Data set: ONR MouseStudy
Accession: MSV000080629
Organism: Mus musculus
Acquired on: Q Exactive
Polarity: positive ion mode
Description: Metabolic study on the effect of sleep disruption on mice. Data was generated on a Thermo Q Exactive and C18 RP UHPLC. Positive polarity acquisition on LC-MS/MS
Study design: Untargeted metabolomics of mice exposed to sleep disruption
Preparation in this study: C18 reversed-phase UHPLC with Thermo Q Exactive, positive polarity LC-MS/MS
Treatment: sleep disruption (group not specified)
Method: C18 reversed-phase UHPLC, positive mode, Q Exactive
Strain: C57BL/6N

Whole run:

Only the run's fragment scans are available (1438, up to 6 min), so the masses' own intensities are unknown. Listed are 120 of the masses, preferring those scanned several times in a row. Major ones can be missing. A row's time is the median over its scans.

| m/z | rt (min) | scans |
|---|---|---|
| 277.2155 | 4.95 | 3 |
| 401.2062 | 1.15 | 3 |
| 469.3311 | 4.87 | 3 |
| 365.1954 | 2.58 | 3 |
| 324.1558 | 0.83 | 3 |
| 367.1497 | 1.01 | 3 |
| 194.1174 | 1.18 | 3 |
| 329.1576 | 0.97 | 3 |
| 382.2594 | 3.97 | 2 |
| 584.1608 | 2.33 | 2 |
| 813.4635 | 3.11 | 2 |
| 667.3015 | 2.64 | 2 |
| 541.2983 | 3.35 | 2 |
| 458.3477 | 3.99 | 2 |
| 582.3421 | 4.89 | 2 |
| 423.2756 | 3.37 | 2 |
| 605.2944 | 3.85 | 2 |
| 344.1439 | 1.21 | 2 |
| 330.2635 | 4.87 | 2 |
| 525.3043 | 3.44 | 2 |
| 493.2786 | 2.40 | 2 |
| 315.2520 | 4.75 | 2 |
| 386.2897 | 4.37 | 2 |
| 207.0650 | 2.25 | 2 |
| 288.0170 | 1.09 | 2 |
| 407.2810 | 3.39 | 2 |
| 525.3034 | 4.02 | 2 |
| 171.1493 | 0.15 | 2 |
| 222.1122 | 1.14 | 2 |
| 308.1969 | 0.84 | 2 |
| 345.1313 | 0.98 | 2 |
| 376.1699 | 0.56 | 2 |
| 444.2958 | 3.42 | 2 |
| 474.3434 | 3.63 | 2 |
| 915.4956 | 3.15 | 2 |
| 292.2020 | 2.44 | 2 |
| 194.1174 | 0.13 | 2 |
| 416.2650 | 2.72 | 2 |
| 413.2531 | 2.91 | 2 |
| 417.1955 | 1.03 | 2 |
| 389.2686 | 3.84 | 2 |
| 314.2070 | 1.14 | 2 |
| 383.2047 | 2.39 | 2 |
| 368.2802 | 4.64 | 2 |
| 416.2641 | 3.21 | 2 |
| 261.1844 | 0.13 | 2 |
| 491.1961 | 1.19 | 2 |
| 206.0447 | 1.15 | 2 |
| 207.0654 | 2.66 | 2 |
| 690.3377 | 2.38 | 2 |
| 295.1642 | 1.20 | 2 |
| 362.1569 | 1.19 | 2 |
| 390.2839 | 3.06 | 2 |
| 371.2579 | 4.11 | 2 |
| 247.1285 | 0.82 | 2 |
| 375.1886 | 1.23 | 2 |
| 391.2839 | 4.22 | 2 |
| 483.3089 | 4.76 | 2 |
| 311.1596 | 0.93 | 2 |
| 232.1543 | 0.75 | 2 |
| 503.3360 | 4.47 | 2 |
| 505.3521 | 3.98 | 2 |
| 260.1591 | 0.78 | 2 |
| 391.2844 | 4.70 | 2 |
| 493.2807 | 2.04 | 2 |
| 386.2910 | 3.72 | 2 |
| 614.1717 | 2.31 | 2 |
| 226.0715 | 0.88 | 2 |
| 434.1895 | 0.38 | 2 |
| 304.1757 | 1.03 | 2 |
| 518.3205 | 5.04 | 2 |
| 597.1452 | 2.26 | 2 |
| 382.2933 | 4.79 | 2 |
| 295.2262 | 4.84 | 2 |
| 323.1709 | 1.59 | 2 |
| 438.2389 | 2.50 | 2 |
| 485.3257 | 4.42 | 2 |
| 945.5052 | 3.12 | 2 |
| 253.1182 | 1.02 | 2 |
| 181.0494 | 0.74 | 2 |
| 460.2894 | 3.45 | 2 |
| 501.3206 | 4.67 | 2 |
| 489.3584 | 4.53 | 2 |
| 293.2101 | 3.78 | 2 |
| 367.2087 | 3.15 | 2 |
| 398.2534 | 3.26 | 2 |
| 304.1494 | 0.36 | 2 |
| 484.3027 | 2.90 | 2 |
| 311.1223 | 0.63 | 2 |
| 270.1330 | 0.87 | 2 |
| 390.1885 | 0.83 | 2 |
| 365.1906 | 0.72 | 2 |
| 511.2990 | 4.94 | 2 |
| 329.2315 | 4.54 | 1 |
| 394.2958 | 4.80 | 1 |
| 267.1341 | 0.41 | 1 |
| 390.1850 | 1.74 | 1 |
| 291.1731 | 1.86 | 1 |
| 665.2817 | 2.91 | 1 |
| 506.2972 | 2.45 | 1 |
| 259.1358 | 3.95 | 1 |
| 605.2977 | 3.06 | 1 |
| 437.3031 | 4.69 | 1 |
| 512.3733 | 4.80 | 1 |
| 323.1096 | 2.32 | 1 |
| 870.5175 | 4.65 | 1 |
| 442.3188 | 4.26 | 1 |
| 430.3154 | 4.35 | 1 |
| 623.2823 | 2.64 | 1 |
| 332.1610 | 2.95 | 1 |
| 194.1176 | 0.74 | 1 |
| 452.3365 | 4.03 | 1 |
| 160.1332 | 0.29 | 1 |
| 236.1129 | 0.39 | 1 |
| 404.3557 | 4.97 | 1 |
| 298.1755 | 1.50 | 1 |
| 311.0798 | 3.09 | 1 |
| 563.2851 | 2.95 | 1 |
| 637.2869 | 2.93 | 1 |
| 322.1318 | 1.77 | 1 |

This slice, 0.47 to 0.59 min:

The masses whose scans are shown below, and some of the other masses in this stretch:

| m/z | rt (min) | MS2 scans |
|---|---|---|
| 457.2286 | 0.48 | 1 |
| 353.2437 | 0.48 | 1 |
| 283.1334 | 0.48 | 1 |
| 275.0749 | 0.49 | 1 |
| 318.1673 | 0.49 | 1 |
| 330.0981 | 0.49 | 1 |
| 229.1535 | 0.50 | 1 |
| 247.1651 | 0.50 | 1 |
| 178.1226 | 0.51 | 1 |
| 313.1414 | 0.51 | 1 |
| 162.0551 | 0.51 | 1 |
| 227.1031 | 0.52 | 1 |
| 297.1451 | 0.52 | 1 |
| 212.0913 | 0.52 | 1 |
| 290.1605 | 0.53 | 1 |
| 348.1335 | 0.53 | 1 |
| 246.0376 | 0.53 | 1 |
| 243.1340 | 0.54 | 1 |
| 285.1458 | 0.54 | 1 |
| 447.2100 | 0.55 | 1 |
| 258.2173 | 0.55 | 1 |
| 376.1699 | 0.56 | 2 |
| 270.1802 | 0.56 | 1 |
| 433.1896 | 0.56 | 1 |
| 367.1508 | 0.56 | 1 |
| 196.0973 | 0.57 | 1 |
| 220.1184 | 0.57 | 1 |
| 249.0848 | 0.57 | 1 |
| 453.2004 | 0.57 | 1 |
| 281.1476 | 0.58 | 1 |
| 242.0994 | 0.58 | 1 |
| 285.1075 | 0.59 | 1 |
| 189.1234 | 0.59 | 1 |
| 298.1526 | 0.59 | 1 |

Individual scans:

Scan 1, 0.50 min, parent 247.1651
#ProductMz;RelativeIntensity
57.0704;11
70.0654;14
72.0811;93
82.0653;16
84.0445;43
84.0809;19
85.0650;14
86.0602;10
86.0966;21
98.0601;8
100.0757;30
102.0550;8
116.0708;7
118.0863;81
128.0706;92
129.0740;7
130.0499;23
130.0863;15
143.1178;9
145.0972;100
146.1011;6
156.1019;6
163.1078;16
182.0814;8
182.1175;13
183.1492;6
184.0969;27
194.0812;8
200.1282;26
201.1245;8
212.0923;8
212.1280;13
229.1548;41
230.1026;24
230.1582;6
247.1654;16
Ion C11H23N2O4+, likely [M+H]+ of C11H22N2O4; structure open. Estimated probability 0.80.
Fragment ions: 247.1654 precursor; 229.1548 C11H21N2O3+; 212.1280 C11H18NO3+; 201.1245 C9H17N2O3+; 200.1282 C10H18NO3+; 184.0969 C9H14NO3+; 183.1492 C10H19N2O+; 182.1175 C10H16NO2+; 163.1078 C6H15N2O3+; 156.1019 C8H14NO2+; 145.0972 C6H13N2O2+; 143.1178 C7H15N2O+; 130.0863 C6H12NO2+; 130.0499 C5H8NO3+; 128.0706 C6H10NO2+; 118.0863 C5H12NO2+; 116.0708 C5H10NO2+; 102.0550 C4H8NO2+; 100.0757 C5H10NO+; 98.0601 C5H8NO+; 86.0966 C5H12N+; 86.0602 C4H8NO+; 85.0650 C5H9O+; 84.0809 C5H10N+; 84.0445 C4H6NO+; 82.0653 C5H8N+; 72.0811 C4H10N+; 70.0654 C4H8N+; 57.0704 C4H9+

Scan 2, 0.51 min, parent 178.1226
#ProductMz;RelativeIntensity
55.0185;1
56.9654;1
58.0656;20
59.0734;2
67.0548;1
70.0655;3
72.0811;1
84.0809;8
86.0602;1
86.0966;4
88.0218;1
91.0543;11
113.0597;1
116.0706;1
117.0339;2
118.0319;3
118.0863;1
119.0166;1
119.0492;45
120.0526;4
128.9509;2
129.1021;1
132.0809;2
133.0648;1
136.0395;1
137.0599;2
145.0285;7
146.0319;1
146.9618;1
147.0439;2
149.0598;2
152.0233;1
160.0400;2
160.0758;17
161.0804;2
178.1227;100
Composition C11H16NO+; not identified further. Estimated probability 0.99.
Fragment ions: 178.1227 precursor; 132.0809 C9H10N+; 119.0492 C8H7O+; 91.0543 C7H7+; 86.0966 C5H12N+; 84.0809 C5H10N+; 70.0655 C4H8N+; 58.0656 C3H8N+
Chance of each structure for C11H16NO [M]+: (2-formylphenyl)methyl-trimethylazanium, C[N+](C)(C)Cc1ccccc1C=O (0.40); trimethyl(phenacyl)azanium, C[N+](C)(C)CC(=O)c1ccccc1 (0.23); something else (0.37)

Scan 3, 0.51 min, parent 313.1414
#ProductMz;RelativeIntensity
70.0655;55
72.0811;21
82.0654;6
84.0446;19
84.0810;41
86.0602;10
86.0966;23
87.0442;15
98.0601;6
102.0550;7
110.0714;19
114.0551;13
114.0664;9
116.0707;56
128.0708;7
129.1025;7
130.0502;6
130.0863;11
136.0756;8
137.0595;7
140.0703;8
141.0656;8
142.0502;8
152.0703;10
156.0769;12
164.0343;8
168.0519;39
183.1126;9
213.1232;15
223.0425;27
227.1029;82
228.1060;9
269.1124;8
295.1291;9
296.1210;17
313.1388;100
Low-mass fragments fit 142.0502 C6H8NO3+, 141.0656 C6H9N2O2+, 130.0502 C5H8NO3+, 116.0707 C5H10NO2+, 114.0551 C5H8NO2+, 102.0550 C4H8NO2+, 87.0442 C4H7O2+, 86.0966 C5H12N+, 86.0602 C4H8NO+, 84.0810 C5H10N+, 84.0446 C4H6NO+, 82.0654 C5H8N+, 72.0811 C4H10N+, 70.0655 C4H8N+. Commonly read as 86.0966 (leucine or isoleucine immonium), 84.0810 (lysine or pipecolate immonium), 84.0446 (glutamate or glutamine fragment), though other structures fit. Tentative formulas, best first: C15H17N6O2+ 0.14.

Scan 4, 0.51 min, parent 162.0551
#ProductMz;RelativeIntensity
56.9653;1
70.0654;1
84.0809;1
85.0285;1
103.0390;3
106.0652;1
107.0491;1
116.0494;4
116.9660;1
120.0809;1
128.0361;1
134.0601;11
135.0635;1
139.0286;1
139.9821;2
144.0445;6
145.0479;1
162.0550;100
Ion C9H8NO2+, likely [M+H]+ of C9H7NO2; structure open. Estimated probability 0.86.
Fragment ions: 162.0550 precursor; 144.0445 C9H6NO+; 134.0601 C8H8NO+; 116.0494 C8H6N+; 107.0491 C7H7O+; 106.0652 C7H8N+; 85.0285 C4H5O2+

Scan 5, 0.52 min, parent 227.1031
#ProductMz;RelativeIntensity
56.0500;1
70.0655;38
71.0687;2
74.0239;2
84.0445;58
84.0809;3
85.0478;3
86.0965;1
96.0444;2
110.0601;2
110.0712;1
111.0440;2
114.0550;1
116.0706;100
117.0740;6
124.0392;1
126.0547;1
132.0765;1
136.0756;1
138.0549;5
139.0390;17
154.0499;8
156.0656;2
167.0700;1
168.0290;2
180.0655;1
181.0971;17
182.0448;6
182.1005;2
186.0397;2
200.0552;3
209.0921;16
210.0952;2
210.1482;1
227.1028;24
Level 2: PyroGlu-Pro | C10H14N2O4 | [M+H]+ | O=C1CCC(C(=O)N2CCCC2C(=O)O)N1.
Fragment ions: 227.1028 precursor; 209.0921 C10H13N2O3+; 182.0448 C8H8NO4+; 181.0971 C9H13N2O2+; 180.0655 C9H10NO3+; 167.0700 C9H11O3+; 154.0499 C7H8NO3+; 139.0390 C7H7O3+; 138.0549 C7H8NO2+; 136.0756 C8H10NO+; 126.0547 C6H8NO2+; 116.0706 C5H10NO2+; 110.0601 C6H8NO+; 86.0965 C5H12N+; 84.0809 C5H10N+; 84.0445 C4H6NO+; 70.0655 C4H8N+ pyrrolinium (proline/pyrrolidine immonium); 56.0500 C3H6N+

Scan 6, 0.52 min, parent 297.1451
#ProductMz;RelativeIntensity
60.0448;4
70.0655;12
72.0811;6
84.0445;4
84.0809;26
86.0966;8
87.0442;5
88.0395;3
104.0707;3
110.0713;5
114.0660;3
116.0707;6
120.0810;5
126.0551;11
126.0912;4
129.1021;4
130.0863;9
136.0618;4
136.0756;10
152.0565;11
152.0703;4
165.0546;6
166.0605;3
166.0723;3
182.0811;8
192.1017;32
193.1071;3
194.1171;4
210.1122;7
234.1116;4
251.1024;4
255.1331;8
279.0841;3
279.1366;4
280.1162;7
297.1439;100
Ion C14H21N2O5+, likely [M+H]+ of C14H20N2O5; structure open. Estimated probability 0.81.
Fragment ions: 297.1439 precursor; 280.1162 C14H18NO5+; 255.1331 C12H19N2O4+; 251.1024 C12H15N2O4+; 234.1116 C13H16NO3+; 210.1122 C11H16NO3+; 194.1171 C11H16NO2+; 192.1017 C11H14NO2+; 182.0811 C9H12NO3+; 165.0546 C9H9O3+; 152.0703 C8H10NO2+; 136.0756 C8H10NO+; 130.0863 C6H12NO2+; 129.1021 C6H13N2O+; 126.0912 C7H12NO+; 126.0551 C6H8NO2+; 120.0810 C8H10N+; 116.0707 C5H10NO2+; 104.0707 C4H10NO2+; 88.0395 C3H6NO2+; 87.0442 C4H7O2+; 86.0966 C5H12N+; 84.0809 C5H10N+; 84.0445 C4H6NO+; 72.0811 C4H10N+; 70.0655 C4H8N+; 60.0448 C2H6NO+
Chance of each structure for C14H20N2O5 [M+H]+: NCCCC(NC(Cc1ccc(O)cc1)C(=O)O)C(=O)O (0.44); something else (0.56)

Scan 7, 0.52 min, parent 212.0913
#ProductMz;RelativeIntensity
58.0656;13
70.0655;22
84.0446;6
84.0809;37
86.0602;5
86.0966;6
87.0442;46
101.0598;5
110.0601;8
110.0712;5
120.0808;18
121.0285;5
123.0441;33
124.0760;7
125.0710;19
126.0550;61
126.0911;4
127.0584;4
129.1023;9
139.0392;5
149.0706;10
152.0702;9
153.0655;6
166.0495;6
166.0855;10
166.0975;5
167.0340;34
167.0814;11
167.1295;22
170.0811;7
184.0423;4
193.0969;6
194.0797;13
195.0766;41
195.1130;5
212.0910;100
Ion C10H14NO4+, likely [M+H]+ of C10H13NO4; structure open. Estimated probability 0.86.
Fragment ions: 212.0910 precursor; 170.0811 C8H12NO3+; 167.0340 C8H7O4+; 166.0855 C9H12NO2+; 166.0495 C8H8NO3+; 152.0702 C8H10NO2+; 139.0392 C7H7O3+; 126.0911 C7H12NO+; 126.0550 C6H8NO2+; 124.0760 C7H10NO+; 123.0441 C7H7O2+; 121.0285 C7H5O2+; 120.0808 C8H10N+; 110.0601 C6H8NO+; 101.0598 C5H9O2+; 87.0442 C4H7O2+; 86.0602 C4H8NO+; 84.0809 C5H10N+; 84.0446 C4H6NO+; 70.0655 C4H8N+; 58.0656 C3H8N+

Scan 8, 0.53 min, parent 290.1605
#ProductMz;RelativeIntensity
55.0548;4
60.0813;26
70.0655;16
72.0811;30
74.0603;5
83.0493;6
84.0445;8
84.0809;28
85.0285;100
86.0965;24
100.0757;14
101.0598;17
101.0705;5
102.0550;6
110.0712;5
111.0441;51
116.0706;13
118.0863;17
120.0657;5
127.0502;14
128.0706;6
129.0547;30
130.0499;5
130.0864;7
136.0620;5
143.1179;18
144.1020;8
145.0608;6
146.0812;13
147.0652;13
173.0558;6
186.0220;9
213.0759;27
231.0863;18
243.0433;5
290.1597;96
Fragments are those of a acylcarnitine. Mass fits CAR 6:1;O2, C13H23NO6, as [M+H]+.
Fragment ions: 290.1597 precursor; 231.0863 C10H15O6+; 213.0759 C10H13O5+; 147.0652 C6H11O4+; 146.0812 C6H12NO3+; 144.1020 C7H14NO2+; 130.0864 C6H12NO2+; 130.0499 C5H8NO3+; 129.0547 C6H9O3+; 128.0706 C6H10NO2+; 120.0657 C4H10NO3+; 118.0863 C5H12NO2+; 116.0706 C5H10NO2+; 111.0441 C6H7O2+; 102.0550 C4H8NO2+; 101.0598 C5H9O2+; 100.0757 C5H10NO+; 86.0965 C5H12N+; 85.0285 C4H5O2+; 84.0809 C5H10N+; 84.0445 C4H6NO+; 83.0493 C5H7O+; 74.0603 C3H8NO+; 72.0811 C4H10N+; 70.0655 C4H8N+; 60.0813 C3H10N+; 55.0548 C4H7+

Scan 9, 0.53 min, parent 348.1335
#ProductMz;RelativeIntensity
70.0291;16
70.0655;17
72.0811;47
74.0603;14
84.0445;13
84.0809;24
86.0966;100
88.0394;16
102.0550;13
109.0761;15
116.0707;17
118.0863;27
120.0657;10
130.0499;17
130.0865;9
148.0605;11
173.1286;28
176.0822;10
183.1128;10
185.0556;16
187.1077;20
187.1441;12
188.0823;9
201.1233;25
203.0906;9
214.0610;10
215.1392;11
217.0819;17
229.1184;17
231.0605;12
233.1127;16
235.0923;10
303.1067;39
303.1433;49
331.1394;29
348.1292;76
Low-mass fragments fit 130.0499 C5H8NO3+, 120.0657 C4H10NO3+, 118.0863 C5H12NO2+, 116.0707 C5H10NO2+, 109.0761 C6H9N2+, 102.0550 C4H8NO2+, 88.0394 C3H6NO2+, 86.0966 C5H12N+, 84.0809 C5H10N+, 84.0445 C4H6NO+, 74.0603 C3H8NO+, 72.0811 C4H10N+, 70.0655 C4H8N+, 70.0291 C3H4NO+. Commonly read as 86.0966 (leucine or isoleucine immonium), 84.0809 (lysine or pipecolate immonium), 70.0655 (proline immonium), though other structures fit.

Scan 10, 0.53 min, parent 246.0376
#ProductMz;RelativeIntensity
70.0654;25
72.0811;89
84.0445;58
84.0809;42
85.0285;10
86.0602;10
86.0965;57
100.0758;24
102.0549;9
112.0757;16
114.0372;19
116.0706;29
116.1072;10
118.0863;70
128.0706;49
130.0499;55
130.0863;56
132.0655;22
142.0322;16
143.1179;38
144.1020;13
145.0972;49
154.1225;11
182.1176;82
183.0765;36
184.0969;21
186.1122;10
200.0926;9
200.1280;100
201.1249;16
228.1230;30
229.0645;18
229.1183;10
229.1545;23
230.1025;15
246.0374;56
Composition C10H9NNaO5+; not identified further. This ion alone may not settle the call. Some main peaks are unassigned, so the spectrum may be mixed.

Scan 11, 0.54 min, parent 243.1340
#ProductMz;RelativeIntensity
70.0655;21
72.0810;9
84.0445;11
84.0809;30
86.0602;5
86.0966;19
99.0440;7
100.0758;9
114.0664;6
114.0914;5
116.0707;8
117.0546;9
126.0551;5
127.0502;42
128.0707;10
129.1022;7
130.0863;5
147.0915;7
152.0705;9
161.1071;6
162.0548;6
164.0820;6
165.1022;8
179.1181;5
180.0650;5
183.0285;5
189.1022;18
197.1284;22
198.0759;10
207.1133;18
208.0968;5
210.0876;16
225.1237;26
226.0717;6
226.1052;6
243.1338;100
Ion C11H19N2O4+, likely [M+H]+ of C11H18N2O4; structure open. Estimated probability 0.77.
Fragment ions: 243.1338 precursor; 225.1237 C11H17N2O3+; 210.0876 C11H14O4+•; 208.0968 C11H14NO3+; 207.1133 C11H15N2O2+; 198.0759 C9H12NO4+; 197.1284 C10H17N2O2+; 189.1022 C11H13N2O+; 180.0650 C9H10NO3+; 179.1181 C10H15N2O+; 165.1022 C9H13N2O+; 162.0548 C9H8NO2+; 161.1071 C10H13N2+; 152.0705 C8H10NO2+; 147.0915 C9H11N2+; 130.0863 C6H12NO2+; 129.1022 C6H13N2O+; 128.0707 C6H10NO2+; 127.0502 C5H7N2O2+; 126.0551 C6H8NO2+; 117.0546 C5H9O3+; 116.0707 C5H10NO2+; 114.0914 C6H12NO+; 100.0758 C5H10NO+; 99.0440 C5H7O2+; 86.0966 C5H12N+; 86.0602 C4H8NO+; 84.0809 C5H10N+; 84.0445 C4H6NO+; 72.0810 C4H10N+; 70.0655 C4H8N+

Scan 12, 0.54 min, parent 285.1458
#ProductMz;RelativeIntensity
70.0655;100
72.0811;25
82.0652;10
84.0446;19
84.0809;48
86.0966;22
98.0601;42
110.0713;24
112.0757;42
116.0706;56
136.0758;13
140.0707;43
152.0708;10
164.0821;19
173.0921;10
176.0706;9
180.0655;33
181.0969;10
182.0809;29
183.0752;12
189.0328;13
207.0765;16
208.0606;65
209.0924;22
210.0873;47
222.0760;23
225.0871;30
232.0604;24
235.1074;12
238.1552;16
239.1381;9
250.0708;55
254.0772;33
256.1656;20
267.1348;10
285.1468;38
Ion formula probably C13H21N2O5+. A better scan would help confirm this. Estimated probability 0.63.
Fragment ions: 285.1468 precursor; 267.1348 C13H19N2O4+; 239.1381 C12H19N2O3+; 235.1074 C12H15N2O3+; 225.0871 C10H13N2O4+; 222.0760 C11H12NO4+; 210.0873 C11H14O4+•; 209.0924 C10H13N2O3+; 208.0606 C10H10NO4+; 207.0765 C10H11N2O3+; 183.0752 C8H11N2O3+; 182.0809 C9H12NO3+; 181.0969 C9H13N2O2+; 180.0655 C9H10NO3+; 176.0706 C10H10NO2+; 173.0921 C7H13N2O3+; 164.0821 C10H12O2+•; 152.0708 C8H10NO2+; 140.0707 C7H10NO2+; 136.0758 C8H10NO+; 116.0706 C5H10NO2+; 112.0757 C6H10NO+; 98.0601 C5H8NO+; 86.0966 C5H12N+; 84.0809 C5H10N+; 84.0446 C4H6NO+; 82.0652 C5H8N+; 72.0811 C4H10N+; 70.0655 C4H8N+

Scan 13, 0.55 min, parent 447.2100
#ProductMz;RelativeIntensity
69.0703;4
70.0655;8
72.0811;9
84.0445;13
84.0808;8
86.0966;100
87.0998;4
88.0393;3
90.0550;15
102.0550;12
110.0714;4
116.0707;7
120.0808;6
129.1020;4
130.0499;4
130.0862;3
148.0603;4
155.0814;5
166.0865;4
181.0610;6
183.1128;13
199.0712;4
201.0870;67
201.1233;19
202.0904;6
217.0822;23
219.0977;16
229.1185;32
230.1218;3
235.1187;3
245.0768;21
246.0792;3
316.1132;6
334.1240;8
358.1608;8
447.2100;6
Ion C18H31N4O9+, likely [M+H]+ of C18H30N4O9; structure open. Estimated probability 1.00.
Fragment ions: 447.2100 precursor; 358.1608 C15H24N3O7+; 334.1240 C12H20N3O8+; 316.1132 C12H18N3O7+; 245.0768 C9H13N2O6+; 229.1185 C10H17N2O4+; 219.0977 C8H15N2O5+; 217.0822 C8H13N2O5+; 201.1233 C9H17N2O3+; 201.0870 C8H13N2O4+; 199.0712 C8H11N2O4+; 183.1128 C9H15N2O2+; 181.0610 C8H9N2O3+; 155.0814 C7H11N2O2+; 148.0603 C5H10NO4+; 130.0499 C5H8NO3+; 120.0808 C8H10N+; 116.0707 C5H10NO2+; 110.0714 C5H8N3+; 102.0550 C4H8NO2+; 90.0550 C3H8NO2+; 86.0966 C5H12N+; 84.0808 C5H10N+; 84.0445 C4H6NO+; 72.0811 C4H10N+; 70.0655 C4H8N+
Chance of each structure for C18H30N4O9 [M+H]+: CCC(C)C(N)C(=O)NC(CC(=O)O)C(=O)NC(CCC(=O)O)C(=O)NC(C)C(=O)O (in silico) (0.15); something else (0.85)

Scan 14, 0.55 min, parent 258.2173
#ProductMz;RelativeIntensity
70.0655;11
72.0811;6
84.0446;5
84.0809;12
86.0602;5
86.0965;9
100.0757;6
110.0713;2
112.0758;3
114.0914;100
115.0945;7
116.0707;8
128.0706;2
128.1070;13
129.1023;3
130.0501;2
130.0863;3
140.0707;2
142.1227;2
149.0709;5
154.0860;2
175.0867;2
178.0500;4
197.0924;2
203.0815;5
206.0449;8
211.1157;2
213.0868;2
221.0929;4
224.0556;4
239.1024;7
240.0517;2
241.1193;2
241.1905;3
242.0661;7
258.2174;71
Ion C13H28N3O2+, likely [M+H]+ of C13H27N3O2; structure open. Estimated probability 0.83.
Fragment ions: 258.2174 precursor; 128.1070 C7H14NO+; 116.0707 C5H10NO2+; 114.0914 C6H12NO+; 100.0757 C5H10NO+; 86.0965 C5H12N+; 86.0602 C4H8NO+; 84.0809 C5H10N+; 84.0446 C4H6NO+; 72.0811 C4H10N+; 70.0655 C4H8N+
Chance of each structure for C13H27N3O2 [M+H]+: N-[4-[3-(propanoylamino)propylamino]butyl]propanamide, CCC(=O)NCCCCNCCCNC(=O)CC (0.25); CCCC(=O)NCCCNCCCCNC(C)=O (in silico) (0.03); something else (0.72)

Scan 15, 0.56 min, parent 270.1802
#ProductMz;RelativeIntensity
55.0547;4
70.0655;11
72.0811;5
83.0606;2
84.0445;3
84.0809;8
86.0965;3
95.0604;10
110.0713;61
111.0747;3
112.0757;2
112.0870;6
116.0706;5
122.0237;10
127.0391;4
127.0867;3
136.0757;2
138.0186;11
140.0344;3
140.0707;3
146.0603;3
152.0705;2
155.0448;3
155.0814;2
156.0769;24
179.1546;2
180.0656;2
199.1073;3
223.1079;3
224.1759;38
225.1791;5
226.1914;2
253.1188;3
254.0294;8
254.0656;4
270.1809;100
Ion formula probably C13H24N3O3+. Estimated probability 0.62.
Fragment ions: 270.1809 precursor; 226.1914 C12H24N3O+; 224.1759 C12H22N3O+; 199.1073 C9H15N2O3+; 156.0769 C6H10N3O2+; 155.0448 C6H7N2O3+; 146.0603 C9H8NO+; 140.0707 C7H10NO2+; 140.0344 C6H6NO3+; 138.0186 C6H4NO3+; 127.0867 C6H11N2O+; 127.0391 C6H7O3+; 122.0237 C6H4NO2+; 116.0706 C5H10NO2+; 112.0870 C5H10N3+; 110.0713 C5H8N3+; 95.0604 C5H7N2+; 86.0965 C5H12N+; 84.0809 C5H10N+; 84.0445 C4H6NO+; 72.0811 C4H10N+; 70.0655 C4H8N+; 55.0547 C4H7+

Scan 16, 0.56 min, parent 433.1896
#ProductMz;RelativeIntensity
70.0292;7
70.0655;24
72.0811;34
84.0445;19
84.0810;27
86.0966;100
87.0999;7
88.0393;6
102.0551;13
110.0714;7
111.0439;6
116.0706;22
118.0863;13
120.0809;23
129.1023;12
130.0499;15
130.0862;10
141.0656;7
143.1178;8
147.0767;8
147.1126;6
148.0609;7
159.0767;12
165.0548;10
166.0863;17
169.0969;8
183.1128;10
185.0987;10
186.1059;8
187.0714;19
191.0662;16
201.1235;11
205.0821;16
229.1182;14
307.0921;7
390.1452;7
Ion C17H29N4O9+, likely [M+H]+ of C17H28N4O9; structure open. Estimated probability 0.89.
Fragment ions: 307.0921 C14H15N2O6+; 229.1182 C10H17N2O4+; 205.0821 C7H13N2O5+; 201.1235 C9H17N2O3+; 191.0662 C6H11N2O5+; 187.0714 C7H11N2O4+; 183.1128 C9H15N2O2+; 169.0969 C8H13N2O2+; 166.0863 C9H12NO2+; 165.0548 C9H9O3+; 159.0767 C6H11N2O3+; 148.0609 C5H10NO4+; 147.1126 C6H15N2O2+; 147.0767 C5H11N2O3+; 143.1178 C7H15N2O+; 141.0656 C6H9N2O2+; 130.0862 C6H12NO2+; 130.0499 C5H8NO3+; 129.1023 C6H13N2O+; 120.0809 C8H10N+; 118.0863 C5H12NO2+; 116.0706 C5H10NO2+; 111.0439 C6H7O2+; 110.0714 C5H8N3+; 102.0551 C4H8NO2+; 88.0393 C3H6NO2+; 86.0966 C5H12N+; 84.0810 C5H10N+; 84.0445 C4H6NO+; 72.0811 C4H10N+; 70.0655 C4H8N+; 70.0292 C3H4NO+

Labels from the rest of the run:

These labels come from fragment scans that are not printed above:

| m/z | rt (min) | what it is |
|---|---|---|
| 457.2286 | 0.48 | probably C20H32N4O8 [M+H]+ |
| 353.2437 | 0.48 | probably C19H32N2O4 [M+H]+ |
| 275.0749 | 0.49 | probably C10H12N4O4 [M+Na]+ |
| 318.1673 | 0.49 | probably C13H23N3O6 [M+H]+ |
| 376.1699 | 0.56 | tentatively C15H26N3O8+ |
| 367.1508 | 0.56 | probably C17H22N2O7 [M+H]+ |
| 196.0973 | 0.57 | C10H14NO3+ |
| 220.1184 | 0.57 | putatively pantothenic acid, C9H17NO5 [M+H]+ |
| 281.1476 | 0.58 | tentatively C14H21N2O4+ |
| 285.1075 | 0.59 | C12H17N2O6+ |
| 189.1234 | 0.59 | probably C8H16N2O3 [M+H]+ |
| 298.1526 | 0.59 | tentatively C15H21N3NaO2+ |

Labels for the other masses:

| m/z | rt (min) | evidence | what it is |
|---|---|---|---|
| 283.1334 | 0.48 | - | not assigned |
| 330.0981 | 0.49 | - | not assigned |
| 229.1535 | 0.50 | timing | probably [M+H-H2O]+ of the molecule that gives 247.1651 (C11H22N2O4) |
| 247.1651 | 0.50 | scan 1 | probably C11H22N2O4 [M+H]+ |
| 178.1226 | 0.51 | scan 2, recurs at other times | C11H16NO+ (perhaps background, or a peak's tail) |
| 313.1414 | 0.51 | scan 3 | not assigned |
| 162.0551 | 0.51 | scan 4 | probably C9H7NO2 [M+H]+ |
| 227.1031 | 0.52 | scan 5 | putatively PyroGlu-Pro, C10H14N2O4 [M+H]+ |
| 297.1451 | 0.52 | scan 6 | probably C14H20N2O5 [M+H]+ |
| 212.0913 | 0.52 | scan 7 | probably C10H13NO4 [M+H]+ |
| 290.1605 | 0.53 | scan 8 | CAR 6:1;O2, C13H23NO6 [M+H]+ |
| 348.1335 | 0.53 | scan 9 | not assigned |
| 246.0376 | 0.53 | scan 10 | probably C10H9NNaO5+ (the spectrum may be mixed) |
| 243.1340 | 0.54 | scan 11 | probably C11H18N2O4 [M+H]+ |
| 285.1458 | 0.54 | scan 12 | tentatively C13H21N2O5+ |
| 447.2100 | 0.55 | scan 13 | probably C18H30N4O9 [M+H]+ |
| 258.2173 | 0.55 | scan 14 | probably C13H27N3O2 [M+H]+ |
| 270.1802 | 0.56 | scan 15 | tentatively C13H24N3O3+ |
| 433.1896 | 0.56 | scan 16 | probably C17H28N4O9 [M+H]+ |
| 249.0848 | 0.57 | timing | probably [M+Na]+ of the molecule that gives 227.1031 (putatively PyroGlu-Pro) |
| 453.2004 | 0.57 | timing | probably [2M+H]+ of the molecule that gives 227.1031 (putatively PyroGlu-Pro) |
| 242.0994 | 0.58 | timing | probably [M+Na]+ of the molecule that gives 220.1184 (putatively pantothenic acid) |

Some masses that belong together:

- At 0.50 min, 2 masses probably come from one molecule, C11H22N2O4: 247.1651 [M+H]+ and 229.1535 [M+H-H2O]+.
- At 0.52 min, 3 masses probably come from one molecule, putatively PyroGlu-Pro (C10H14N2O4): 227.1031 [M+H]+, 249.0848 [M+Na]+ and 453.2004 [2M+H]+.
- At 0.57 min, 2 masses probably come from one molecule, putatively pantothenic acid (C9H17NO5): 220.1184 [M+H]+ and 242.0994 [M+Na]+.